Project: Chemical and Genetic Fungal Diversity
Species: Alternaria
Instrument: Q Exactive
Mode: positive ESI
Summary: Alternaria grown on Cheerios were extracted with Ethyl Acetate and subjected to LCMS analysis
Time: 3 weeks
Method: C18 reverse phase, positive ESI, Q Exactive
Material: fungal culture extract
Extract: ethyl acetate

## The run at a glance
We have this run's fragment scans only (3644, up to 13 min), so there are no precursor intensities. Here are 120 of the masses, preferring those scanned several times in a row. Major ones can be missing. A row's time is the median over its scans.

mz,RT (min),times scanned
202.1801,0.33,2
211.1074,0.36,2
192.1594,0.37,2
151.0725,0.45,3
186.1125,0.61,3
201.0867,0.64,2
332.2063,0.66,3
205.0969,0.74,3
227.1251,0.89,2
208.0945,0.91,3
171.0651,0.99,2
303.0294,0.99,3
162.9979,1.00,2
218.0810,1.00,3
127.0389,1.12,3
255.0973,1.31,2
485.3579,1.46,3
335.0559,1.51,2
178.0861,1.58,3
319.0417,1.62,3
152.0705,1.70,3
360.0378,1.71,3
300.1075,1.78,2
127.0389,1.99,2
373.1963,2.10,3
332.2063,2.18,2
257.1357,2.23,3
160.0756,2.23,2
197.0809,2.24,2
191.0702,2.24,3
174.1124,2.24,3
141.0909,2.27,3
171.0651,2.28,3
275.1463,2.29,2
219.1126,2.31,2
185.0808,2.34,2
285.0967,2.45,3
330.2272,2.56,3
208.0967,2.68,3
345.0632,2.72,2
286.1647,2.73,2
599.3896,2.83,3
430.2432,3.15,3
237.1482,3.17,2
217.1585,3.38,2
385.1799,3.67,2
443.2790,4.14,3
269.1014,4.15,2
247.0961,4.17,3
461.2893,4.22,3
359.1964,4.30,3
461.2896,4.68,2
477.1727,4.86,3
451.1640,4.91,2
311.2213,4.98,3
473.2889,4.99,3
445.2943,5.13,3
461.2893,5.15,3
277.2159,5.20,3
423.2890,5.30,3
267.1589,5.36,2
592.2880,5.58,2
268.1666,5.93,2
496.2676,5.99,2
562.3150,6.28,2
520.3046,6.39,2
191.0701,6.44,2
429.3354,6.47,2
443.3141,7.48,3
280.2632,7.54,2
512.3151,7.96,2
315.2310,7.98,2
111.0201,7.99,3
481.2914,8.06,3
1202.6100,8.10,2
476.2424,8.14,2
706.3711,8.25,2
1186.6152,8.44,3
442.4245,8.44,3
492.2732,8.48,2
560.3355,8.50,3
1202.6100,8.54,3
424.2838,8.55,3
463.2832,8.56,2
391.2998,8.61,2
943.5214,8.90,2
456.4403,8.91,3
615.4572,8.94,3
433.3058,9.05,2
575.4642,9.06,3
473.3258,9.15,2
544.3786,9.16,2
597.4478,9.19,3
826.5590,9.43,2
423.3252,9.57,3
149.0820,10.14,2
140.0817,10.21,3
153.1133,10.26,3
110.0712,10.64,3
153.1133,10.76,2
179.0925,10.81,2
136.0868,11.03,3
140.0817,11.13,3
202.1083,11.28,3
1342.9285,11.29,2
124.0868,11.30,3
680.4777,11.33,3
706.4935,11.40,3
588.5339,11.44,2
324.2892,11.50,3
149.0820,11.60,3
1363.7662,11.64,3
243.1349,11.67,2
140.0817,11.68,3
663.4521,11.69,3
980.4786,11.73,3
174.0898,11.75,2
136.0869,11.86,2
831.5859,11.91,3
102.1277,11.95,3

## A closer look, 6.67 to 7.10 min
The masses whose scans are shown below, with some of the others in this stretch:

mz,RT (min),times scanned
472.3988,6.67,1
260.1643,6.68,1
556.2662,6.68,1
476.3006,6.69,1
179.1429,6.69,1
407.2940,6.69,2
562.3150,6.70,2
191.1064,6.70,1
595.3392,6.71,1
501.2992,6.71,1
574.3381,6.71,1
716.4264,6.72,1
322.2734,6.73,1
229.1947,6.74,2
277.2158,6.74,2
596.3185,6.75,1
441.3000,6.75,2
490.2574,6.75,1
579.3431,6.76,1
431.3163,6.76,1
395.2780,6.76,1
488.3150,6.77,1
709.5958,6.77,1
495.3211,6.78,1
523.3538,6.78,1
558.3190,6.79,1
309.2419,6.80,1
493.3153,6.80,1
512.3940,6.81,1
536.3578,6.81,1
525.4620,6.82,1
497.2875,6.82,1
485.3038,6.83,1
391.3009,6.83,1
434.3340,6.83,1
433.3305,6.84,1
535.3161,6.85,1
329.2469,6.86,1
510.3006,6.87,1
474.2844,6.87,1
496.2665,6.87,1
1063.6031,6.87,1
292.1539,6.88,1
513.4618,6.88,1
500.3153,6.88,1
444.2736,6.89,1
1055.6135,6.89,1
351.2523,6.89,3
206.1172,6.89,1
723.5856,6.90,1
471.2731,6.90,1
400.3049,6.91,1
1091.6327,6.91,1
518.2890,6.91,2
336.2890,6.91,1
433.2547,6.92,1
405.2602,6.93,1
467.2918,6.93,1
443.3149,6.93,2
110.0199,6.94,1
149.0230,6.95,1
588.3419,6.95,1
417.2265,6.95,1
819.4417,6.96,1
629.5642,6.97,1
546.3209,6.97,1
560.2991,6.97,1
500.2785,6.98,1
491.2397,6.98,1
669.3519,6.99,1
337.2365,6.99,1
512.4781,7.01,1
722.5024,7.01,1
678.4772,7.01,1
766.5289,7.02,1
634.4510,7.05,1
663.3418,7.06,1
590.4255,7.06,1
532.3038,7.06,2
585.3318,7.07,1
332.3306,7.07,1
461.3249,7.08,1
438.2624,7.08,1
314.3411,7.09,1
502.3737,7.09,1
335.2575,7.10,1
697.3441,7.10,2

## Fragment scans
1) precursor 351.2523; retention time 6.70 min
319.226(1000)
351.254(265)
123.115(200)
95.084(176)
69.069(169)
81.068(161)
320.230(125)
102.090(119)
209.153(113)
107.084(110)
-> Tentatively the lipid MG 18:4 (C21H34O4, [M+H]+). A better scan would help confirm this.
Assigned peaks: 209.153 = C13H21O2+ loss of C8H14O2 | 319.226 = C20H31O3+ loss of CH4O | 351.254 = C21H35O4+ precursor

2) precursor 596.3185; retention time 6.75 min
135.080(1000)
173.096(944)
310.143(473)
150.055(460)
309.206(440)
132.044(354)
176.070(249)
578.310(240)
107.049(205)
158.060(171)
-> Likely formula C34H45NO8 ([M+H]+, ion C34H46NO8+). Likely class: Benzene and substituted derivatives.
Assigned peaks: 107.049 = C7H7O+ | 132.044 = C8H6NO+ | 135.080 = C9H11O+ | 150.055 = C8H8NO2+ | 158.060 = C10H8NO+ | 173.096 = C12H13O+ | 176.070 = C10H10NO2+ | 309.206 = C18H29O4+ | 310.143 = C19H20NO3+ | 578.310 = C34H44NO7+ loss of H2O

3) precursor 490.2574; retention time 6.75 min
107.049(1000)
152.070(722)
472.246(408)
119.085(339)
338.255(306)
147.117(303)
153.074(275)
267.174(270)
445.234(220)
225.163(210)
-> Best ion formula, uncertain: C30H36NO5+. A better scan would help confirm this.
Assigned peaks: 107.049 = C7H7O+ | 119.085 = C9H11+ | 147.117 = C11H15+ | 152.070 = C8H10NO2+ | 225.163 = C17H21+ | 267.174 = C19H23O+

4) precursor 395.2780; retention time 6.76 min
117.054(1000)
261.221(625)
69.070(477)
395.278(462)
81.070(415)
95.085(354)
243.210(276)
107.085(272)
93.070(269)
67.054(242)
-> Ion formula C23H39O5+; adduct and structure open.
Assigned peaks: 67.054 = C5H7+ | 69.070 = C5H9+ | 81.070 = C6H9+ | 93.070 = C7H9+ | 95.085 = C7H11+ | 107.085 = C8H11+ | 117.054 = C5H9O3+ | 243.210 = C18H27+ loss of C5H12O5 | 261.221 = C18H29O+ loss of C5H10O4 | 395.278 = C23H39O5+ precursor

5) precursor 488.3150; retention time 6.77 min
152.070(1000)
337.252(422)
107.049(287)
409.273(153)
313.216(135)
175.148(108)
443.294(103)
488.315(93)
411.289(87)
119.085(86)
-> Best ion formula, uncertain: C32H42NO3+.
Assigned peaks: 107.049 = C7H7O+ | 119.085 = C9H11+ | 152.070 = C8H10NO2+ | 175.148 = C13H19+ | 313.216 = C21H29O2+ loss of C11H13NO | 337.252 = C24H33O+ loss of C8H9NO2 | 409.273 = C27H37O3+ loss of C5H5N | 411.289 = C27H39O3+ loss of C5H3N | 443.294 = C31H39O2+ loss of CH3NO | 488.315 = C32H42NO3+ precursor

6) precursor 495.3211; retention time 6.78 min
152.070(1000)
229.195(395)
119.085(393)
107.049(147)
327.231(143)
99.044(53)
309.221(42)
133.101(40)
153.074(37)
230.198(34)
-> Best ion formula, uncertain: C30H43N2O4+.
Assigned peaks: 99.044 = C5H7O2+ | 107.049 = C7H7O+ | 119.085 = C9H11+ | 152.070 = C8H10NO2+ | 229.195 = C17H25+ | 309.221 = C22H29O+ loss of C8H14N2O3 | 327.231 = C22H31O2+ loss of C8H12N2O2

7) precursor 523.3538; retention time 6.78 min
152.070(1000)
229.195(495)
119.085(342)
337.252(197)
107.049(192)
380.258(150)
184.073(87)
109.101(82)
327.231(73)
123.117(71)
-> By mass alone: 152.070 C8H10NO2+, 123.117 C9H15+, 119.085 C9H11+, 109.101 C8H13+, 107.049 C7H7O+. Tentative formulas, best first: C32H47N2O4+ 0.10.

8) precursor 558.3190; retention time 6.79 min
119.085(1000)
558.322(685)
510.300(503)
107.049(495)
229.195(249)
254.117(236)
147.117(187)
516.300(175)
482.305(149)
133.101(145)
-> By mass alone: 147.117 C11H15+, 133.101 C10H13+, 119.085 C9H11+, 107.049 C7H7O+.

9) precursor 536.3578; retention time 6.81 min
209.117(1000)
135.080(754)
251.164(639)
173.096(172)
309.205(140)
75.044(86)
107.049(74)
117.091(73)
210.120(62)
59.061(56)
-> Likely formula C30H46O7 ([M+NH4]+, ion C30H50NO7+).
Assigned peaks: 75.044 = C3H7O2+ | 107.049 = C7H7O+ | 117.091 = C6H13O2+ | 135.080 = C9H11O+ | 173.096 = C12H13O+ | 209.117 = C12H17O3+ | 251.164 = C15H23O3+ | 309.205 = C18H29O4+

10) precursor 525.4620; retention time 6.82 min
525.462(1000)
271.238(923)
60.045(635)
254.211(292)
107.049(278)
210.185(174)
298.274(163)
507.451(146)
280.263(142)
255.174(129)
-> Best ion formula, uncertain: C31H61N2O4+.
Assigned peaks: 60.045 = C2H6NO+ | 107.049 = C7H7O+ | 210.185 = C13H24NO+ | 254.211 = C15H28NO2+ | 255.174 = C18H23O+ | 271.238 = C15H31N2O2+ | 280.263 = C18H34NO+ | 298.274 = C18H36NO2+ | 507.451 = C31H59N2O3+ loss of H2O | 525.462 = C31H61N2O4+ precursor

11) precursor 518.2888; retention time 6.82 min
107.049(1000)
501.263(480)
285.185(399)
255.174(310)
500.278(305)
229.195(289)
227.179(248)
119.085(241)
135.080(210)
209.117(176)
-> Best ion formula, uncertain: C32H40NO5+.
Assigned peaks: 107.049 = C7H7O+ | 119.085 = C9H11+ | 135.080 = C9H11O+ | 209.117 = C12H17O3+ | 227.179 = C17H23+ | 229.195 = C17H25+ | 255.174 = C18H23O+ | 285.185 = C19H25O2+ | 500.278 = C32H38NO4+ loss of H2O | 501.263 = C32H37O5+ loss of NH3

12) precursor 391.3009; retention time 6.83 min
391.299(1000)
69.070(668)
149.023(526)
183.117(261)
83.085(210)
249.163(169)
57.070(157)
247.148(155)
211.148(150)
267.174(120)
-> By mass alone: 83.085 C6H11+, 69.070 C5H9+, 57.070 C4H9+.

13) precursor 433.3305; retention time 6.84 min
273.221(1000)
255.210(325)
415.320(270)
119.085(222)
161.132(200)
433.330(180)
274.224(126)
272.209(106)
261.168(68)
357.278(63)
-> Ion formula C27H45O4+; adduct and structure open.
Assigned peaks: 119.085 = C9H11+ | 161.132 = C12H17+ | 255.210 = C19H27+ loss of C8H18O4 | 273.221 = C19H29O+ loss of C8H16O3 | 357.278 = C24H37O2+ loss of C3H8O2 | 415.320 = C27H43O3+ loss of H2O | 433.330 = C27H45O4+ precursor

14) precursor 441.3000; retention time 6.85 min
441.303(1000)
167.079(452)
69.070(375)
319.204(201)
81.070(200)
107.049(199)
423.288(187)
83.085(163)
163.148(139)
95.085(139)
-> By mass alone: 163.148 C12H19+, 107.049 C7H7O+, 95.085 C7H11+, 83.085 C6H11+, 81.070 C6H9+, 69.070 C5H9+.

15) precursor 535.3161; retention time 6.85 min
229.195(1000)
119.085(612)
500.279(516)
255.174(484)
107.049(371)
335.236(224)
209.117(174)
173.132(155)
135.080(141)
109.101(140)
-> Likely formula C32H39NO5 ([M+NH4]+, ion C32H43N2O5+).
Assigned peaks: 107.049 = C7H7O+ | 109.101 = C8H13+ | 119.085 = C9H11+ | 135.080 = C9H11O+ | 173.132 = C13H17+ | 209.117 = C12H17O3+ | 229.195 = C17H25+ | 255.174 = C18H23O+ | 335.236 = C24H31O+ | 500.279 = C32H38NO4+ loss of H2O + NH3

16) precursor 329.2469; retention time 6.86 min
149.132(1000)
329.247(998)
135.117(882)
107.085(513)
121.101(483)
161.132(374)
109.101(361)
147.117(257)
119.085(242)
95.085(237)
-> Ion formula C22H33O2+; adduct and structure open.
Assigned peaks: 95.085 = C7H11+ | 107.085 = C8H11+ | 109.101 = C8H13+ | 119.085 = C9H11+ | 135.117 = C10H15+ loss of C12H18O2 | 147.117 = C11H15+ loss of C11H18O2 | 149.132 = C11H17+ loss of C11H16O2 | 161.132 = C12H17+ loss of C10H16O2 | 329.247 = C22H33O2+ precursor

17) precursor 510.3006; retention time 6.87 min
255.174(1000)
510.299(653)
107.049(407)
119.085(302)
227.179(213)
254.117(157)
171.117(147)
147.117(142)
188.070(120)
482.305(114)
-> Best ion formula, uncertain: C34H40NO3+. Another ion of the same compound would help confirm this.
Assigned peaks: 107.049 = C7H7O+ | 119.085 = C9H11+ | 147.117 = C11H15+ | 171.117 = C13H15+ | 188.070 = C11H10NO2+ | 227.179 = C17H23+ | 254.117 = C16H16NO2+ | 255.174 = C18H23O+ | 482.305 = C33H40NO2+ loss of CO | 510.299 = C34H40NO3+ precursor

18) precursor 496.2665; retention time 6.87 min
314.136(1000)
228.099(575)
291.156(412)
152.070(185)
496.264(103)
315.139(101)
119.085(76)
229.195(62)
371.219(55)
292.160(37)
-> By mass alone: 152.070 C8H10NO2+, 119.085 C9H11+.

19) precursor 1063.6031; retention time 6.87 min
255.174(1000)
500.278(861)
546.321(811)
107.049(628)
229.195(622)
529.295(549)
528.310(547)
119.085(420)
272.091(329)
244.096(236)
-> Likely formula C33H41NO5 ([2M+H]+, ion C66H83N2O10+). Another ion of the same compound would help confirm this.
Assigned peaks: 107.049 = C7H7O+ | 119.085 = C9H11+ | 229.195 = C17H25+ | 244.096 = C14H14NO3+ | 255.174 = C18H23O+ | 272.091 = C15H14NO4+ | 500.278 = C32H38NO4+

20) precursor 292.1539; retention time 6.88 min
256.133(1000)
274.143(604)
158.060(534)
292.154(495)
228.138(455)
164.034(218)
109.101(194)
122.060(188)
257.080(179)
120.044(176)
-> Ion formula C16H22NO4+; adduct and structure open.
Assigned peaks: 109.101 = C8H13+ loss of C8H9NO4 | 120.044 = C7H6NO+ loss of C9H16O3 | 122.060 = C7H8NO+ loss of C9H14O3 | 158.060 = C10H8NO+ loss of C6H14O3 | 164.034 = C8H6NO3+ loss of C8H16O | 228.138 = C15H18NO+ loss of CH2O2 + H2O | 256.133 = C16H18NO2+ loss of 2 H2O | 274.143 = C16H20NO3+ loss of H2O | 292.154 = C16H22NO4+ precursor

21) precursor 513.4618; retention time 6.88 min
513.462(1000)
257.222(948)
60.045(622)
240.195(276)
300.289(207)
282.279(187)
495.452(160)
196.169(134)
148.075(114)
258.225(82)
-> Likely formula C30H60N2O4 ([M+H]+, ion C30H61N2O4+).
Possible structures for C30H60N2O4 [M+H]+ (probability): CCCCCCCCCCCCCCC(O)C(O)C(CO)NC(=O)CCCCCCCCC1CNC1 (in silico): 13% | CCCCCCCCCC=CCCCC(O)C(O)C(CO)NC(=O)CCCCCCCCCCCN (in silico): 6% | not listed: 81%
Assigned peaks: 60.045 = C2H6NO+ | 148.075 = C9H10NO+ | 196.169 = C12H22NO+ | 240.195 = C14H26NO2+ | 257.222 = C14H29N2O2+ | 282.279 = C18H36NO+ | 300.289 = C18H38NO2+ | 495.452 = C30H59N2O3+ loss of H2O | 513.462 = C30H61N2O4+ precursor

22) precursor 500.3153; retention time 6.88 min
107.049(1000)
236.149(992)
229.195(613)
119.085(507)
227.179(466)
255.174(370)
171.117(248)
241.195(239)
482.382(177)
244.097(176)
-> By mass alone: 171.117 C13H15+, 119.085 C9H11+, 107.049 C7H7O+. Tentative formulas, best first: C25H46N3O5S+ 0.30.

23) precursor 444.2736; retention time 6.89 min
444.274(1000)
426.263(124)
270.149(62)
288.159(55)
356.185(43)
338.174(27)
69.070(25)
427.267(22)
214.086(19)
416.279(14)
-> Best ion formula, uncertain: C26H38NO5+.
Assigned peaks: 69.070 = C5H9+ | 214.086 = C13H12NO2+ | 270.149 = C17H20NO2+ loss of C9H18O3 | 288.159 = C17H22NO3+ loss of C9H16O2 | 356.185 = C21H26NO4+ loss of C5H12O | 416.279 = C25H38NO4+ loss of CO | 426.263 = C26H36NO4+ loss of H2O | 444.274 = C26H38NO5+ precursor

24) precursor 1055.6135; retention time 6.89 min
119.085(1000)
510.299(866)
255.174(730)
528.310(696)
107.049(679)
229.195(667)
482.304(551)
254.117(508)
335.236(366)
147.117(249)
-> Ion formula C68H83N2O8+; adduct and structure open. Another ion of the same compound would help confirm this.
Assigned peaks: 107.049 = C7H7O+ | 119.085 = C9H11+ | 147.117 = C11H15+ | 229.195 = C17H25+ | 254.117 = C16H16NO2+ | 255.174 = C18H23O+ | 335.236 = C24H31O+ | 482.304 = C33H40NO2+ | 510.299 = C34H40NO3+

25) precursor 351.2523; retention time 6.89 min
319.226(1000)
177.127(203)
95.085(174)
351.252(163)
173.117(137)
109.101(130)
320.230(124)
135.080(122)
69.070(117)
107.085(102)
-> Likely formula C21H34O4 ([M+H]+, ion C21H35O4+).
Assigned peaks: 69.070 = C5H9+ | 95.085 = C7H11+ | 107.085 = C8H11+ | 109.101 = C8H13+ | 135.080 = C9H11O+ | 173.117 = C9H17O3+ loss of C12H18O | 177.127 = C12H17O+ loss of C9H18O3 | 319.226 = C20H31O3+ loss of CH4O | 351.252 = C21H35O4+ precursor

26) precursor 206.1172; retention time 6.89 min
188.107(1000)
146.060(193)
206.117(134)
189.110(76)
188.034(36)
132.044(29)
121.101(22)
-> Ion formula C12H16NO2+; adduct and structure open.
Assigned peaks: 146.060 = C9H8NO+ loss of C3H8O | 188.107 = C12H14NO+ loss of H2O | 206.117 = C12H16NO2+ precursor

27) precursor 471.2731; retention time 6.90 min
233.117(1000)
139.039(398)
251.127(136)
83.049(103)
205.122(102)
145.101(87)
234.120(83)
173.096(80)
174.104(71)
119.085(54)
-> Ion formula C28H39O6+; adduct and structure open.
Assigned peaks: 83.049 = C5H7O+ | 119.085 = C9H11+ | 139.039 = C7H7O3+ | 145.101 = C11H13+ | 173.096 = C12H13O+ | 205.122 = C13H17O2+ | 233.117 = C14H17O3+ | 251.127 = C14H19O4+

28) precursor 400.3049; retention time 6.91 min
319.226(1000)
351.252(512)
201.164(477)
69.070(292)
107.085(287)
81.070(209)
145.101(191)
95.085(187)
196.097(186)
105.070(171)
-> Likely formula C22H38O5 ([M+NH4]+, ion C22H42NO5+).
Assigned peaks: 69.070 = C5H9+ | 81.070 = C6H9+ | 95.085 = C7H11+ | 105.070 = C8H9+ | 107.085 = C8H11+ | 145.101 = C11H13+ | 196.097 = C10H14NO3+ | 201.164 = C15H21+ | 319.226 = C20H31O3+ | 351.252 = C21H35O4+

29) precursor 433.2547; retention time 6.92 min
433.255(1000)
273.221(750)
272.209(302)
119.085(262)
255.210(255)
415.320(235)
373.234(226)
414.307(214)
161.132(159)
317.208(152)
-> Likely formula C23H38O6 ([M+Na]+, ion C23H38NaO6+).
Assigned peaks: 119.085 = C9H11+ | 161.132 = C12H17+ | 255.210 = C19H27+ | 273.221 = C19H29O+ loss of C4H9NaO5 | 317.208 = C18H30NaO3+ loss of C5H8O3 | 373.234 = C21H34NaO4+ loss of C2H4O2 | 433.255 = C23H38NaO6+ precursor

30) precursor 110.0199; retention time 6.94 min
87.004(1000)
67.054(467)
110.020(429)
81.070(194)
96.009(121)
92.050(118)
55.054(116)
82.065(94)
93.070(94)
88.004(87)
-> Not annotated.

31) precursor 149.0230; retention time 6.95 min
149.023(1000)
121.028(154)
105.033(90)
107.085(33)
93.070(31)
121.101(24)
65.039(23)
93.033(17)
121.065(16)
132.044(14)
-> Ion formula C8H5O3+; adduct and structure open.
Assigned peaks: 65.039 = C5H5+ loss of C3O3 | 93.033 = C6H5O+ loss of C2O2 | 105.033 = C7H5O+ loss of CO2 | 121.028 = C7H5O2+ loss of CO | 149.023 = C8H5O3+ precursor

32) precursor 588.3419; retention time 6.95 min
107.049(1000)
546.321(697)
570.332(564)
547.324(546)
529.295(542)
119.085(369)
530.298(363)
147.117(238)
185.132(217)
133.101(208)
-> Best ion formula, uncertain: C35H46N3O5+.
Assigned peaks: 107.049 = C7H7O+ | 119.085 = C9H11+ | 133.101 = C10H13+ | 147.117 = C11H15+ | 185.132 = C14H17+ | 529.295 = C34H41O5+ loss of CH5N3 | 546.321 = C34H44NO5+ loss of CH2N2 | 570.332 = C35H44N3O4+ loss of H2O

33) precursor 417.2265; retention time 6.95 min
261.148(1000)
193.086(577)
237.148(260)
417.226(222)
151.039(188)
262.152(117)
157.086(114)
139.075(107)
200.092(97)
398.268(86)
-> Likely formula C24H32O6 ([M+H]+, ion C24H33O6+).
Assigned peaks: 139.075 = C8H11O2+ | 151.039 = C8H7O3+ | 157.086 = C8H13O3+ | 193.086 = C11H13O3+ | 237.148 = C14H21O3+ loss of C10H12O3 | 261.148 = C16H21O3+ loss of C8H12O3 | 417.226 = C24H33O6+ precursor

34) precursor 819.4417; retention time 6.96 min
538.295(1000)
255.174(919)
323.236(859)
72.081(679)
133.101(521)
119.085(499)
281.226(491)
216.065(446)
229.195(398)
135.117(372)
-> By mass alone: 135.117 C10H15+, 133.101 C10H13+, 119.085 C9H11+, 72.081 C4H10N+.

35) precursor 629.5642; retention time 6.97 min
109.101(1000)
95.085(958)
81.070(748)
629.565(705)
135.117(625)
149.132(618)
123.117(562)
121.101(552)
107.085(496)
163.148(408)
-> Tentative formulas, best first: C45H73O+ 0.86. The first would be C45H72O as [M+H]+. Assuming C45H73O+: assigned product ions: 163.148 C12H19+, 149.132 C11H17+, 135.117 C10H15+, 123.117 C9H15+, 109.101 C8H13+, 107.085 C8H11+, 95.085 C7H11+, 81.070 C6H9+.

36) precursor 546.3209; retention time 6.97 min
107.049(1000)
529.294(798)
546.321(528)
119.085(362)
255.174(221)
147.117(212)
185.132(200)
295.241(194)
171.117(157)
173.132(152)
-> Ion formula C34H44NO5+; adduct and structure open.
Assigned peaks: 107.049 = C7H7O+ | 119.085 = C9H11+ | 147.117 = C11H15+ | 171.117 = C13H15+ | 173.132 = C13H17+ | 185.132 = C14H17+ | 255.174 = C18H23O+ | 295.241 = C22H31+ | 529.294 = C34H41O5+ loss of NH3 | 546.321 = C34H44NO5+ precursor

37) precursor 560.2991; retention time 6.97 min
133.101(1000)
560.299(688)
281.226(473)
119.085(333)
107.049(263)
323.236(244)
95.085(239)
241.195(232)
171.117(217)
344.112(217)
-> Best ion formula, uncertain: C34H42NO6+.
Assigned peaks: 95.085 = C7H11+ | 107.049 = C7H7O+ | 119.085 = C9H11+ | 133.101 = C10H13+ | 171.117 = C13H15+ | 241.195 = C18H25+ | 281.226 = C21H29+ | 323.236 = C23H31O+ | 344.112 = C18H18NO6+ | 560.299 = C34H42NO6+ precursor

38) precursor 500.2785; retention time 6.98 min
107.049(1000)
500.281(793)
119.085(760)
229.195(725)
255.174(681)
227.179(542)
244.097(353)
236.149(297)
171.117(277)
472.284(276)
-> Ion formula C32H38NO4+; adduct and structure open. Another ion of the same compound would help confirm this.
Assigned peaks: 107.049 = C7H7O+ | 119.085 = C9H11+ | 171.117 = C13H15+ | 227.179 = C17H23+ | 229.195 = C17H25+ | 244.097 = C14H14NO3+ | 255.174 = C18H23O+ | 472.284 = C31H38NO3+ loss of CO | 500.281 = C32H38NO4+ precursor

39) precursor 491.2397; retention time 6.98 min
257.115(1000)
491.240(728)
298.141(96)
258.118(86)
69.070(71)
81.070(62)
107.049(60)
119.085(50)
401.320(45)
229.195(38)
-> Best ion formula, uncertain: C28H36NaO6+.
Assigned peaks: 69.070 = C5H9+ | 81.070 = C6H9+ | 107.049 = C7H7O+ | 119.085 = C9H11+ | 257.115 = C14H18NaO3+ | 491.240 = C28H36NaO6+ precursor

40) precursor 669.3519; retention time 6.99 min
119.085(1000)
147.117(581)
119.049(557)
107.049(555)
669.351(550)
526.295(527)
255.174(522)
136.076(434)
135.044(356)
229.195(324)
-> By mass alone: 147.117 C11H15+, 136.076 C8H10NO+, 119.085 C9H11+, 107.049 C7H7O+. Tentative formulas, best first: C40H49N2O7+ 0.13.

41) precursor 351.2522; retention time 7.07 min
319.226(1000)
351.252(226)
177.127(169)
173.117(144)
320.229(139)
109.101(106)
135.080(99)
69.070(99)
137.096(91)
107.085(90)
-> Likely formula C21H34O4 ([M+H]+, ion C21H35O4+).
Assigned peaks: 69.070 = C5H9+ | 107.085 = C8H11+ | 109.101 = C8H13+ | 135.080 = C9H11O+ | 137.096 = C9H13O+ | 173.117 = C9H17O3+ loss of C12H18O | 177.127 = C12H17O+ loss of C9H18O3 | 319.226 = C20H31O3+ loss of CH4O | 351.252 = C21H35O4+ precursor

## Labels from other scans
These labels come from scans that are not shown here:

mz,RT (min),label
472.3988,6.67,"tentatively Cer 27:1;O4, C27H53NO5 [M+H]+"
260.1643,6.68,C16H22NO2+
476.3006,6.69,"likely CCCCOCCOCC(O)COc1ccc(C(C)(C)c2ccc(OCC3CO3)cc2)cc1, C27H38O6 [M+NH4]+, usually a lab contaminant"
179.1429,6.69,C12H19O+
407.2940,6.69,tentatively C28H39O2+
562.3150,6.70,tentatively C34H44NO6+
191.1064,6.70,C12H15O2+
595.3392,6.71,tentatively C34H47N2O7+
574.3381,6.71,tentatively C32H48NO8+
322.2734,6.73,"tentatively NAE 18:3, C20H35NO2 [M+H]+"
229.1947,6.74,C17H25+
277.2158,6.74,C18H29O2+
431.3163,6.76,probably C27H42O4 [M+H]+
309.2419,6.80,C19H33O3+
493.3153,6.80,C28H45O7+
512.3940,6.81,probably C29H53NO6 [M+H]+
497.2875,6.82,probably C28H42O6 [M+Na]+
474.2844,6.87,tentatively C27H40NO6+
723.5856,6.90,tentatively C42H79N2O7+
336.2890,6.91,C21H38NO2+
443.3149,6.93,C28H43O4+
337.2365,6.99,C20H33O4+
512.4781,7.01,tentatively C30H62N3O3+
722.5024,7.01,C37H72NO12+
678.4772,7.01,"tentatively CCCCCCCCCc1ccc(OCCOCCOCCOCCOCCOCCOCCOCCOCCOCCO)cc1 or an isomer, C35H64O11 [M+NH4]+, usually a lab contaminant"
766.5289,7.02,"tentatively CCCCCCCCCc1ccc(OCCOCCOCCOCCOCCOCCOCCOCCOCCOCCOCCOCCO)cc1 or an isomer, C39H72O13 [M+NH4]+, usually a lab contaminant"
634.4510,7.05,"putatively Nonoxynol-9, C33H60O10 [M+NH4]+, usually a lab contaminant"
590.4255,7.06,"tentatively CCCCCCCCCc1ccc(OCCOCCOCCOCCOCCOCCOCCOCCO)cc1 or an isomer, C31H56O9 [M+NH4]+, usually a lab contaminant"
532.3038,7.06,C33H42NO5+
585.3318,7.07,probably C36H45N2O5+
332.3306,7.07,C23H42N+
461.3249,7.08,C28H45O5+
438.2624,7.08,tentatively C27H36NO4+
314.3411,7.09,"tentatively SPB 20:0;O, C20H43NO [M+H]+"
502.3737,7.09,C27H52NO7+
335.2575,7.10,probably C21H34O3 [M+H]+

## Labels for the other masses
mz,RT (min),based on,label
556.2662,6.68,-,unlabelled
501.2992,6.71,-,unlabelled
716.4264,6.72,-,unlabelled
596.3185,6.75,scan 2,probably C34H45NO8 [M+H]+
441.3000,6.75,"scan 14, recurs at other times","unlabelled (perhaps background, or a peak's tail)"
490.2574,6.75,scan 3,tentatively C30H36NO5+
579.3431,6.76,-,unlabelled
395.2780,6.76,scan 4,C23H39O5+
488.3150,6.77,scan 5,tentatively C32H42NO3+
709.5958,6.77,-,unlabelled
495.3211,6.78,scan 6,tentatively C30H43N2O4+
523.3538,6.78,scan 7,unlabelled
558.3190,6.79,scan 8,unlabelled
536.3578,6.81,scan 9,probably C30H46O7 [M+NH4]+
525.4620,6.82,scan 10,tentatively C31H61N2O4+
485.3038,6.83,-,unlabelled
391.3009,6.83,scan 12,unlabelled
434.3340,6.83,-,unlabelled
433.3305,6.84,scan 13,C27H45O4+
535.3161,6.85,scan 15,probably C32H39NO5 [M+NH4]+
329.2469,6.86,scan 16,C22H33O2+
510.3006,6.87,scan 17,tentatively C34H40NO3+
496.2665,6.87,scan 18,unlabelled
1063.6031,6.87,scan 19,probably C33H41NO5 [2M+H]+
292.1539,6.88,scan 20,C16H22NO4+
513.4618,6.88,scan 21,probably C30H60N2O4 [M+H]+
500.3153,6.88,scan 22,unlabelled
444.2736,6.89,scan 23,tentatively C26H38NO5+
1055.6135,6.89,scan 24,probably C68H83N2O8+
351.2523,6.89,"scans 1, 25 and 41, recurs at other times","tentatively MG 18:4, C21H34O4 [M+H]+ (perhaps background, or a peak's tail)"
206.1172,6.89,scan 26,C12H16NO2+
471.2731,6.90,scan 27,C28H39O6+
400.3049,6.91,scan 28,probably C22H38O5 [M+NH4]+
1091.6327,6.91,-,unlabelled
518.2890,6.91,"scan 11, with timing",probably [M+H]+ of the molecule that gives 535.3161 (C32H39NO5)
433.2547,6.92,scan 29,probably C23H38O6 [M+Na]+
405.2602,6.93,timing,probably [M+Na]+ of the molecule that gives 400.3049 (C22H38O5)
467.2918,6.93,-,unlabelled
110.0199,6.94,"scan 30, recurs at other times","unlabelled (perhaps background, or a peak's tail)"
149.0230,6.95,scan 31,C8H5O3+
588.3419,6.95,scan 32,tentatively C35H46N3O5+
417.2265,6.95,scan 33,probably C24H32O6 [M+H]+
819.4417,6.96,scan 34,unlabelled
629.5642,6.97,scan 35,unlabelled
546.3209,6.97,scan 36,C34H44NO5+
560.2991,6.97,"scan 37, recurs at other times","tentatively C34H42NO6+ (perhaps background, or a peak's tail)"
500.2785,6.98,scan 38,probably C32H38NO4+
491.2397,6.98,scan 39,tentatively C28H36NaO6+
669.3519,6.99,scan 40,unlabelled
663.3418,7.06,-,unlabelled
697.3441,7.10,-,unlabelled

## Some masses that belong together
- At 6.85 min, 2 masses probably come from one molecule, C32H39NO5: 535.3161 [M+NH4]+ and 518.2890 [M+H]+.
- At 6.91 min, 2 masses probably come from one molecule, C22H38O5: 400.3049 [M+NH4]+ and 405.2602 [M+Na]+.